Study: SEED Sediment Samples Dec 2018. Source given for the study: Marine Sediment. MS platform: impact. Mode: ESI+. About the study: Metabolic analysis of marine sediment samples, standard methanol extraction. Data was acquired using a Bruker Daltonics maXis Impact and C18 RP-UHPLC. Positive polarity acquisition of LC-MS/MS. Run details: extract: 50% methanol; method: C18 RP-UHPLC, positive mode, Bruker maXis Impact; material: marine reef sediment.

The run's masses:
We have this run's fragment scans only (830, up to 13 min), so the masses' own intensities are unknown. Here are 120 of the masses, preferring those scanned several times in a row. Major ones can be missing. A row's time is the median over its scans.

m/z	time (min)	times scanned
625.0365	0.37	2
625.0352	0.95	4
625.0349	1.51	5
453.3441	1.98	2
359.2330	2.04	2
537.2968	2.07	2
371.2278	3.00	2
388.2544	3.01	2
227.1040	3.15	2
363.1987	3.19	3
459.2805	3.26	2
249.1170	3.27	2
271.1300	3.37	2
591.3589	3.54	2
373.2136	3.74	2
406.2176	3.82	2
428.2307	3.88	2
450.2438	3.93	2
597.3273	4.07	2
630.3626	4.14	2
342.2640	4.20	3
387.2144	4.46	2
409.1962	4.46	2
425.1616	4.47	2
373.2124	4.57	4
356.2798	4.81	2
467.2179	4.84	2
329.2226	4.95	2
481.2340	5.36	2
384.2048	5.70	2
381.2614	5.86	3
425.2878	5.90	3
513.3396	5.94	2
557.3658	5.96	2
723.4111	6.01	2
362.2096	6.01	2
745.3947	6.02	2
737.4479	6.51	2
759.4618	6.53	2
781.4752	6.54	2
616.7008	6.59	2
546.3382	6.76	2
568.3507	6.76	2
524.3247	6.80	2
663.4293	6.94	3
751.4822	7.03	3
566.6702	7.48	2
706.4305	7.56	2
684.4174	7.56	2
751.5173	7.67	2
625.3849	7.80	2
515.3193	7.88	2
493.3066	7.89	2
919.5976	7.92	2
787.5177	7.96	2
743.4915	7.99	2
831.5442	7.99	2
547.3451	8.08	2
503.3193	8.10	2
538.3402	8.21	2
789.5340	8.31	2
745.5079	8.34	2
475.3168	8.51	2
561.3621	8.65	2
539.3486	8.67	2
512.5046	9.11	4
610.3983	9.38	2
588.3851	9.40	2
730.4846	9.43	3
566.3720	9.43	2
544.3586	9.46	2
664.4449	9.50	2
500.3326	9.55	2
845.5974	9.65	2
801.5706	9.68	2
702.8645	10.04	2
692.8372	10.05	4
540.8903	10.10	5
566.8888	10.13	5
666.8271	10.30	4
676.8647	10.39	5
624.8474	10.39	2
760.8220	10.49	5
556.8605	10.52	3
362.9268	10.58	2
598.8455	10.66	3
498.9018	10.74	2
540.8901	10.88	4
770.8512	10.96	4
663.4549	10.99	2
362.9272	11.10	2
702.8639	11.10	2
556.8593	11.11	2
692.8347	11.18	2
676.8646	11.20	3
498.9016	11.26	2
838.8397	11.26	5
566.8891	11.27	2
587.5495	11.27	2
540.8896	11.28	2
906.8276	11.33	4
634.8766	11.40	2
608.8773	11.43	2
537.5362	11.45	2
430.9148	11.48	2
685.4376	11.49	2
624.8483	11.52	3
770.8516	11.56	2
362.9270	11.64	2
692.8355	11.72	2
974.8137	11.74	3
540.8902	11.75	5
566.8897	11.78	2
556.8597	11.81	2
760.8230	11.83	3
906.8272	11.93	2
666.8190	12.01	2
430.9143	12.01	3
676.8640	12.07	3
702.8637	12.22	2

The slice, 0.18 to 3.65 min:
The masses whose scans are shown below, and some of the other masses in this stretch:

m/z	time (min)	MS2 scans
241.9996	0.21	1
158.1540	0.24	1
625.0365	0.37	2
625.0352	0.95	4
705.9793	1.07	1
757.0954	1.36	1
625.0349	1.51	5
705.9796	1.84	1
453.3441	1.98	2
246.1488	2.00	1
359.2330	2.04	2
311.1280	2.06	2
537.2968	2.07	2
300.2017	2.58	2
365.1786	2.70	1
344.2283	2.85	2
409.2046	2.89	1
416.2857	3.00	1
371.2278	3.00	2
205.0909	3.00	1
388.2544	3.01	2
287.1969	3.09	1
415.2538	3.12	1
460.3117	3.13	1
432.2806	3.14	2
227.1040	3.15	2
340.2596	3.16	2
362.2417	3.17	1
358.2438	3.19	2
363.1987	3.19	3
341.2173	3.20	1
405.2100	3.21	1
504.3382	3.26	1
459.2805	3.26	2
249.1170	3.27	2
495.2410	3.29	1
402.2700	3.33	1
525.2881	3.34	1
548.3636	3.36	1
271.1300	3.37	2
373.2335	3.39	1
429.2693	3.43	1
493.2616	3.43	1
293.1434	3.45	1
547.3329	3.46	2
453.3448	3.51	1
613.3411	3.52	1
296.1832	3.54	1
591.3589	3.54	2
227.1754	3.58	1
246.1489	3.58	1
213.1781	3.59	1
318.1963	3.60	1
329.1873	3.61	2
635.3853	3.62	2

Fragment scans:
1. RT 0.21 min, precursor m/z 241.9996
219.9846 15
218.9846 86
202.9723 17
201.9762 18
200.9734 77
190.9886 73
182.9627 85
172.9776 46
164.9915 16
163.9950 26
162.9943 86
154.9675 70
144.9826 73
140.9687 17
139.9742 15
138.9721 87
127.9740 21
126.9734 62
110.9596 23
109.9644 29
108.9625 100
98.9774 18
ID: Likely inorganic or metal-containing ion. (p = 0.80)

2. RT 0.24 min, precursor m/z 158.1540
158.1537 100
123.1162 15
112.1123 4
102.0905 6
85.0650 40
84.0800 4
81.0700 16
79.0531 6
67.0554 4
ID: Tentatively 2,2,6,6-Tetramethyl-4-piperidinol, CC1(C)CC(O)CC(C)(C)N1 (C9H19NO, [M+H]+). (p = 0.53).
Peaks:
158.1537 = C9H20NO+ (precursor)
123.1162 = C9H15+ (H2O + NH3 lost)
112.1123 = C7H14N+ (C2H6O lost)
102.0905 = C5H12NO+ (C4H8 lost)
85.0650 = C5H9O+ (C4H11N lost)
84.0800 = C5H10N+ (C4H10O lost)
81.0700 = C6H9+
Candidates for C9H19NO [M+H]+, with the chance of each:
2,2,6,6-Tetramethyl-4-piperidinol, CC1(C)CC(O)CC(C)(C)N1: 0.53
6-ethyl-2,2-dimethylpiperidin-4-ol, CCC1CC(O)CC(C)(C)N1: 0.06
5-amino-1,3,3-trimethylcyclohexan-1-ol, CC1(C)CC(N)CC(C)(O)C1: 0.03
none of these: 0.38

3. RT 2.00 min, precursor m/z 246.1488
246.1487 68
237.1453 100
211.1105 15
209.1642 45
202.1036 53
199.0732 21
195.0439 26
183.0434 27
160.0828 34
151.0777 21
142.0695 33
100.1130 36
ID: Ion formula probably C15H20NO2+. A better scan would help confirm this. Much of the strong signal is not assigned to this ion.

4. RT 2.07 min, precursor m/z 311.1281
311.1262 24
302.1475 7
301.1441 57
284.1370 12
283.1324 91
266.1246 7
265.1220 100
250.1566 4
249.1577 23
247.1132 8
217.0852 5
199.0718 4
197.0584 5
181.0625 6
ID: Ion formula probably C19H19O4+. (p = 0.88).
Peaks:
311.1262 = C19H19O4+ (precursor)
283.1324 = C18H19O3+ (CO lost)
265.1220 = C18H17O2+ (CH2O2 lost)
217.0852 = C13H13O3+ (C6H6O lost)

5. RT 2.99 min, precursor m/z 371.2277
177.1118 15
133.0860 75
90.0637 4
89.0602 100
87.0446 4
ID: [M+H]+ of C16H34O9: Octaethylene glycol, OCCOCCOCCOCCOCCOCCOCCOCCO. (p = 0.92). Likely class: Organooxygen compounds.
Peaks:
177.1118 = C8H17O4+
133.0860 = C6H13O3+
89.0602 = C4H9O2+
87.0446 = C4H7O2+
Candidates for C16H34O9 [M+H]+, with the chance of each:
Octaethylene glycol, OCCOCCOCCOCCOCCOCCOCCOCCO: 0.92
none of these: 0.08

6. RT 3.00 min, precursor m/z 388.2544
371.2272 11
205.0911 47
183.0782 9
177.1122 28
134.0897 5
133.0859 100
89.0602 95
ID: Appears at about the same time as scan 5, and together they fit one molecule, C16H34O9, as [M+H]+ there and [M+NH4]+ here. [M+NH4]+ of C16H34O9, probably Octaethylene glycol, OCCOCCOCCOCCOCCOCCOCCOCCO. (p = 0.85). Likely class: Organooxygen compounds.
Peaks:
371.2272 = C16H35O9+ (NH3 lost)
177.1122 = C8H17O4+
133.0859 = C6H13O3+
89.0602 = C4H9O2+
Candidates for C16H34O9 [M+NH4]+, with the chance of each:
Octaethylene glycol, OCCOCCOCCOCCOCCOCCOCCOCCO: 0.85
none of these: 0.15

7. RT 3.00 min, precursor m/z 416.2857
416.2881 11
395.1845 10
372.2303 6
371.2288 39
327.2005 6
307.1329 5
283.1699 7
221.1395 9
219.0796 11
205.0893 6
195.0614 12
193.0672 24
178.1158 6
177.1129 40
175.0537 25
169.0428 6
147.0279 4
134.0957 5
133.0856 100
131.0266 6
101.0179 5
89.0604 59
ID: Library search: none. Formula: undetermined. By mass alone: 134.0957 C9H12N+, 133.0856 C6H13O3+. Possible markers: 133.0856 (polyethylene glycol unit).

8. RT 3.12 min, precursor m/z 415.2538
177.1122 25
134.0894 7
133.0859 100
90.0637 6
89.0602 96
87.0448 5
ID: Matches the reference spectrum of Nonaethylene glycol. Formula C18H38O10, ion [M+H]+, structure OCCOCCOCCOCCOCCOCCOCCOCCOCCO. Compound class: Organic oxygen compounds / Organooxygen compounds.
Peaks:
177.1122 = C8H17O4+
133.0859 = C6H13O3+
89.0602 = C4H9O2+
87.0448 = C4H7O2+

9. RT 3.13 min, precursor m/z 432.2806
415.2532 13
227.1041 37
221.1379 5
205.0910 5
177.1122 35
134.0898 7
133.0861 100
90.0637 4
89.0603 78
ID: Elutes with scan 8, and the two masses fit one molecule, C18H38O10, as [M+H]+ there and [M+NH4]+ here. [M+NH4]+ of C18H38O10, probably Nonaethylene glycol, OCCOCCOCCOCCOCCOCCOCCOCCOCCO. (p = 0.86). Likely class: Organooxygen compounds.
Peaks:
415.2532 = C18H39O10+ (NH3 lost)
221.1379 = C10H21O5+
177.1122 = C8H17O4+
133.0861 = C6H13O3+
89.0603 = C4H9O2+
Candidates for C18H38O10 [M+NH4]+, with the chance of each:
Nonaethylene glycol, OCCOCCOCCOCCOCCOCCOCCOCCOCCO: 0.86
none of these: 0.14

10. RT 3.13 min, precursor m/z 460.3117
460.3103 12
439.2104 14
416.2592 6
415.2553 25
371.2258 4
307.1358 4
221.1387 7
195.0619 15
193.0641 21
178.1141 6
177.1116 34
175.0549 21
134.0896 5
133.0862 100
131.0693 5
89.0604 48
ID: Tentatively PEG-10EO, CCOCCOCCOCCOCCOCCOCCOCCOCCOCCO (C20H42O10, [M+NH4]+). (p = 0.51). Likely class: Organooxygen compounds.
Peaks:
460.3103 = C20H46NO10+ (precursor)
371.2258 = C16H35O9+ (C4H11NO lost)
221.1387 = C10H21O5+
177.1116 = C8H17O4+
133.0862 = C6H13O3+
131.0693 = C6H11O3+
89.0604 = C4H9O2+
Candidates for C20H42O10 [M+NH4]+, with the chance of each:
PEG-10EO, CCOCCOCCOCCOCCOCCOCCOCCOCCOCCO: 0.51
none of these: 0.49

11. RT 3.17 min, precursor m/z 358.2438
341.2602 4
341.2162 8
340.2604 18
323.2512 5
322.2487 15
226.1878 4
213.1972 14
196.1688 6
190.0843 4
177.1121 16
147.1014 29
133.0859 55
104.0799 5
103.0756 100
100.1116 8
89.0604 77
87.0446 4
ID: Tentatively COCCOCCOCCOCCOCCOCCOCCO (C15H32O8, [M+NH4]+). (p = 0.61). Likely class: Organooxygen compounds.
Peaks:
341.2162 = C15H33O8+ (NH3 lost)
196.1688 = C12H22NO+
177.1121 = C8H17O4+
147.1014 = C7H15O3+
133.0859 = C6H13O3+
103.0756 = C5H11O2+
89.0604 = C4H9O2+
87.0446 = C4H7O2+
Candidates for C15H32O8 [M+NH4]+, with the chance of each:
COCCOCCOCCOCCOCCOCCOCCO: 0.61
none of these: 0.39

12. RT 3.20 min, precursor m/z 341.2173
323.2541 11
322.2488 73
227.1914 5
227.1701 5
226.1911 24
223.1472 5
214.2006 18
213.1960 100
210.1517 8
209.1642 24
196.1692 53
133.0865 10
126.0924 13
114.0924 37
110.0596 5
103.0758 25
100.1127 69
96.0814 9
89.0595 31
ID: Ion formula probably C15H33O8+. Much of the strong signal is not assigned to this ion.

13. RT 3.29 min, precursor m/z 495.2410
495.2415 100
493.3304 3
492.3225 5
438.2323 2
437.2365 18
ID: Ion formula probably C20H40NaO12+. (p = 0.72)

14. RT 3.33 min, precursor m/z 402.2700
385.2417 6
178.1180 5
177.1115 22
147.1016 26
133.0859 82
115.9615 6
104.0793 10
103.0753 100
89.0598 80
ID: [M+NH4]+ of C17H36O9, probably COCCOCCOCCOCCOCCOCCOCCOCCO. (p = 0.77). Likely class: Organooxygen compounds.
Peaks:
385.2417 = C17H37O9+ (NH3 lost)
177.1115 = C8H17O4+
147.1016 = C7H15O3+
133.0859 = C6H13O3+
103.0753 = C5H11O2+
89.0598 = C4H9O2+
Candidates for C17H36O9 [M+NH4]+, with the chance of each:
COCCOCCOCCOCCOCCOCCOCCOCCO: 0.77
none of these: 0.23

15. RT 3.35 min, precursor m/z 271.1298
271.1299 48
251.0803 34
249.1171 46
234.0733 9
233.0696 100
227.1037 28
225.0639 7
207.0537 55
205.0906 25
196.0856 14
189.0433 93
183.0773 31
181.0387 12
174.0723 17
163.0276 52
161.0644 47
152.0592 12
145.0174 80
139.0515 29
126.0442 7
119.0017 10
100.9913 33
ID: Probably not a sample metabolite as such: calcium adduct ion, CaC9H24N2O3Na+. (p = 0.55)

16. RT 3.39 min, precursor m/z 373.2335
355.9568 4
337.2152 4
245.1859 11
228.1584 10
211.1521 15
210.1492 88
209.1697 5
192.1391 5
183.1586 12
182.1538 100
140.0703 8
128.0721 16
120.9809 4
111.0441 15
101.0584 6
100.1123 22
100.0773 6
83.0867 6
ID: [M+H]+ of C18H32N2O6, probably O=C(O)CCCCC(=O)NCCCCCCNC(=O)CCCCC(=O)O. (p = 0.78).
Peaks:
245.1859 = C12H25N2O3+
228.1584 = C12H22NO3+
210.1492 = C12H20NO2+
182.1538 = C11H20NO+
140.0703 = C7H10NO2+
111.0441 = C6H7O2+
100.1123 = C6H14N+
Candidates for C18H32N2O6 [M+H]+, with the chance of each:
O=C(O)CCCCC(=O)NCCCCCCNC(=O)CCCCC(=O)O: 0.78
none of these: 0.22

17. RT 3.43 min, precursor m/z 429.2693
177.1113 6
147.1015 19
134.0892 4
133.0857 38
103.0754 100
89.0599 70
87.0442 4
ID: [M+H]+ of C19H40O10, probably nonaethylene glycol monomethyl ether, COCCOCCOCCOCCOCCOCCOCCOCCOCCO. (p = 0.76). Likely class: Organooxygen compounds.
Peaks:
177.1113 = C8H17O4+
147.1015 = C7H15O3+
133.0857 = C6H13O3+
103.0754 = C5H11O2+
89.0599 = C4H9O2+
87.0442 = C4H7O2+
Candidates for C19H40O10 [M+H]+, with the chance of each:
nonaethylene glycol monomethyl ether, COCCOCCOCCOCCOCCOCCOCCOCCOCCO: 0.76
none of these: 0.24

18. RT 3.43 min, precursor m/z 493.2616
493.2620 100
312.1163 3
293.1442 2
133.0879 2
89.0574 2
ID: Ion formula C21H42NaO11+; adduct and structure open. This ion alone may not settle the call.

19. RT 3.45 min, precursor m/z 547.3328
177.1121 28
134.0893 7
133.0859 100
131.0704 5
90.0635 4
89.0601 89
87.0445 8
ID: [M+H]+ of C24H50O13, probably dodecaethylene glycol, OCCOCCOCCOCCOCCOCCOCCOCCOCCOCCOCCOCCO. (p = 0.83). Likely class: Organooxygen compounds.
Peaks:
177.1121 = C8H17O4+
133.0859 = C6H13O3+
131.0704 = C6H11O3+
89.0601 = C4H9O2+
87.0445 = C4H7O2+
Candidates for C24H50O13 [M+H]+, with the chance of each:
dodecaethylene glycol, OCCOCCOCCOCCOCCOCCOCCOCCOCCOCCOCCOCCO: 0.83
none of these: 0.17

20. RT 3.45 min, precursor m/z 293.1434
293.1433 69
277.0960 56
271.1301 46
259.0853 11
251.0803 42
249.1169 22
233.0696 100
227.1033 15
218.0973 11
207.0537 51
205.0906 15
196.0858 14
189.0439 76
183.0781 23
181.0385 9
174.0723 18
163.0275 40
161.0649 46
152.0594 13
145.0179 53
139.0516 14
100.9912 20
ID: Probably not a sample metabolite as such: calcium adduct ion, CaC15H25O3+. (p = 0.55)

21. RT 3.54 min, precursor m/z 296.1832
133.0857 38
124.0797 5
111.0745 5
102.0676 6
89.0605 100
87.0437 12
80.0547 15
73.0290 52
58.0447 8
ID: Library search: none. Formula: undetermined. By mass alone: 133.0857 C6H13O3+, 87.0437 C4H7O2+. Possible markers: 133.0857 (polyethylene glycol unit).

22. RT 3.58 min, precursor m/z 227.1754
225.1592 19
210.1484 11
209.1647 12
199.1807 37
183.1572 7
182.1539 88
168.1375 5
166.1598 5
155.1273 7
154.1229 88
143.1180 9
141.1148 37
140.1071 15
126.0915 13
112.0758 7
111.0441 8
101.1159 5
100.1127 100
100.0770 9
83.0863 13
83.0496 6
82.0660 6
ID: Tentatively 1,8-diazacyclotetradecane-2,7-dione, O=C1CCCCC(=O)NCCCCCCN1 (C12H22N2O2, [M+H]+). (p = 0.58).
Peaks:
210.1484 = C12H20NO2+ (NH3 lost)
209.1647 = C12H21N2O+ (H2O lost)
199.1807 = C11H23N2O+ (CO lost)
182.1539 = C11H20NO+ (CH3NO lost)
168.1375 = C10H18NO+ (C2H5NO lost)
166.1598 = C11H20N+ (CH3NO2 lost)
154.1229 = C9H16NO+ (C3H7NO lost)
140.1071 = C8H14NO+ (C4H9NO lost)
126.0915 = C7H12NO+
112.0758 = C6H10NO+
111.0441 = C6H7O2+
100.1127 = C6H14N+
83.0863 = C6H11+
83.0496 = C5H7O+
82.0660 = C5H8N+
Candidates for C12H22N2O2 [M+H]+, with the chance of each:
1,8-diazacyclotetradecane-2,7-dione, O=C1CCCCC(=O)NCCCCCCN1: 0.58
none of these: 0.42

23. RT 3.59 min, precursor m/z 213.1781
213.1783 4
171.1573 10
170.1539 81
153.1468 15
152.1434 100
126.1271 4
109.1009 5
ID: Likely formula C11H21N3O ([M+H]+, ion C11H22N3O+). The selected precursor is its M+1 isotope peak. (p = 0.73)

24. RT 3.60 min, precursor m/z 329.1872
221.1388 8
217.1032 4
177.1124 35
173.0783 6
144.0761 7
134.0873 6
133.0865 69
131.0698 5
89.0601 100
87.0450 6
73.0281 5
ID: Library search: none. Formula: undetermined. By mass alone: 131.0698 C6H11O3+, 89.0601 C4H9O2+. Possible markers: 89.0601 (polyethylene glycol unit).

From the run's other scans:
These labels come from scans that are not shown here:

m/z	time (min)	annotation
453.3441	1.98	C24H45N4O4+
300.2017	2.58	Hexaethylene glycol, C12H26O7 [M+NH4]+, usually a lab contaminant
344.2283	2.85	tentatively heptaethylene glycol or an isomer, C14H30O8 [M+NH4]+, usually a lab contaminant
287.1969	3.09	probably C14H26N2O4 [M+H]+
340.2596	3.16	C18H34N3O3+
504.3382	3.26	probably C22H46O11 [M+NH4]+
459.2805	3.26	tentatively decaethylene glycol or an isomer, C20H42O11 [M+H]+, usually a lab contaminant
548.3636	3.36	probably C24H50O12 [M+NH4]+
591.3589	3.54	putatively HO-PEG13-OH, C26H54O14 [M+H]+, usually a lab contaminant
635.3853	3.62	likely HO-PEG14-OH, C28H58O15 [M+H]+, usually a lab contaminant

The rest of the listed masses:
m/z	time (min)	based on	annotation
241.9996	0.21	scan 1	probably an inorganic or metal-containing ion
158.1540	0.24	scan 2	tentatively 2,2,6,6-Tetramethyl-4-piperidinol, C9H19NO [M+H]+, usually a lab contaminant
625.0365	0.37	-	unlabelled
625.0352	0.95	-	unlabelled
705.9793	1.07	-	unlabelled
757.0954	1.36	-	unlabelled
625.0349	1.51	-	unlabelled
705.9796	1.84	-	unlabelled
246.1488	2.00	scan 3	tentatively C15H20NO2+ (the spectrum may be mixed)
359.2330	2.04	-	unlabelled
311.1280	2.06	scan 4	tentatively C19H19O4+
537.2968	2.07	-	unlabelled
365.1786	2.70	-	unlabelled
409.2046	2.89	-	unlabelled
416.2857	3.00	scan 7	unlabelled
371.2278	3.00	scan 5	Octaethylene glycol, C16H34O9 [M+H]+, usually a lab contaminant
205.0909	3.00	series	likely a PEG-type polymer or detergent, one of a series 44.026 Da apart in neutral mass
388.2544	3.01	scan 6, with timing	probably [M+NH4]+ of the molecule that gives 371.2278 (Octaethylene glycol), usually a lab contaminant
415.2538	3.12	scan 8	putatively Nonaethylene glycol, C18H38O10 [M+H]+, usually a lab contaminant
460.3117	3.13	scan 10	tentatively PEG-10EO, C20H42O10 [M+NH4]+, usually a lab contaminant
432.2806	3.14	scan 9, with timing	probably [M+NH4]+ of the molecule that gives 415.2538 (putatively Nonaethylene glycol), usually a lab contaminant
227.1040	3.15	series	likely a PEG-type polymer or detergent, one of a series 44.026 Da apart in neutral mass
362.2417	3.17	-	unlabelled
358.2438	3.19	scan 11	tentatively COCCOCCOCCOCCOCCOCCOCCO, C15H32O8 [M+NH4]+, usually a lab contaminant
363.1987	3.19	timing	probably [M+Na]+ of the molecule that gives 358.2438 (tentatively COCCOCCOCCOCCOCCOCCOCCO), usually a lab contaminant
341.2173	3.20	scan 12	tentatively C15H33O8+ (the spectrum may be mixed)
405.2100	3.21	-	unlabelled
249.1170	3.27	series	likely a PEG-type polymer or detergent, one of a series 44.026 Da apart in neutral mass
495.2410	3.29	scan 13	tentatively C20H40NaO12+
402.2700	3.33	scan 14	likely COCCOCCOCCOCCOCCOCCOCCOCCO, C17H36O9 [M+NH4]+, usually a lab contaminant
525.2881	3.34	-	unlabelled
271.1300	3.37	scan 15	probably a calcium adduct ion, in a PEG-type series, so probably a contaminant
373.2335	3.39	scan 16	likely O=C(O)CCCCC(=O)NCCCCCCNC(=O)CCCCC(=O)O, C18H32N2O6 [M+H]+, usually a lab contaminant
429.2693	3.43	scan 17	likely nonaethylene glycol monomethyl ether, C19H40O10 [M+H]+, usually a lab contaminant
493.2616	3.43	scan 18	probably C21H42NaO11+
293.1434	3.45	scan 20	probably a calcium adduct ion, in a PEG-type series, so probably a contaminant
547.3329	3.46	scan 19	likely dodecaethylene glycol, C24H50O13 [M+H]+, usually a lab contaminant
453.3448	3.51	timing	probably [2M+H]+ of the molecule that gives 227.1754 (tentatively 1,8-diazacyclotetradecane-2,7-dione), usually a lab contaminant
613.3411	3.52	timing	probably [M+Na]+ of the molecule that gives 591.3589 (putatively HO-PEG13-OH), usually a lab contaminant
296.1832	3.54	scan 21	unlabelled
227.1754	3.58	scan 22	tentatively 1,8-diazacyclotetradecane-2,7-dione, C12H22N2O2 [M+H]+, usually a lab contaminant
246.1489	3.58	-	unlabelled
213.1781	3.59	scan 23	perhaps an isotope peak of C11H22N3O+
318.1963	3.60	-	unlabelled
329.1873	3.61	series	likely a PEG-type polymer or detergent, one of a series 44.026 Da apart in neutral mass

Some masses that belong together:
- At 3.00 min, 2 masses probably come from one molecule, Octaethylene glycol (C16H34O9), usually a lab contaminant: 371.2278 [M+H]+ and 388.2544 [M+NH4]+.
- At 3.12 min, 2 masses probably come from one molecule, putatively Nonaethylene glycol (C18H38O10), usually a lab contaminant: 415.2538 [M+H]+ and 432.2806 [M+NH4]+.
- At 3.19 min, 2 masses probably come from one molecule, tentatively COCCOCCOCCOCCOCCOCCOCCO (C15H32O8), usually a lab contaminant: 358.2438 [M+NH4]+ and 363.1987 [M+Na]+.
- At 3.54 min, 2 masses probably come from one molecule, putatively HO-PEG13-OH (C26H54O14), usually a lab contaminant: 591.3589 [M+H]+ and 613.3411 [M+Na]+.
- At 3.58 min, 2 masses probably come from one molecule, tentatively 1,8-diazacyclotetradecane-2,7-dione (C12H22N2O2), usually a lab contaminant: 227.1754 [M+H]+ and 453.3448 [2M+H]+.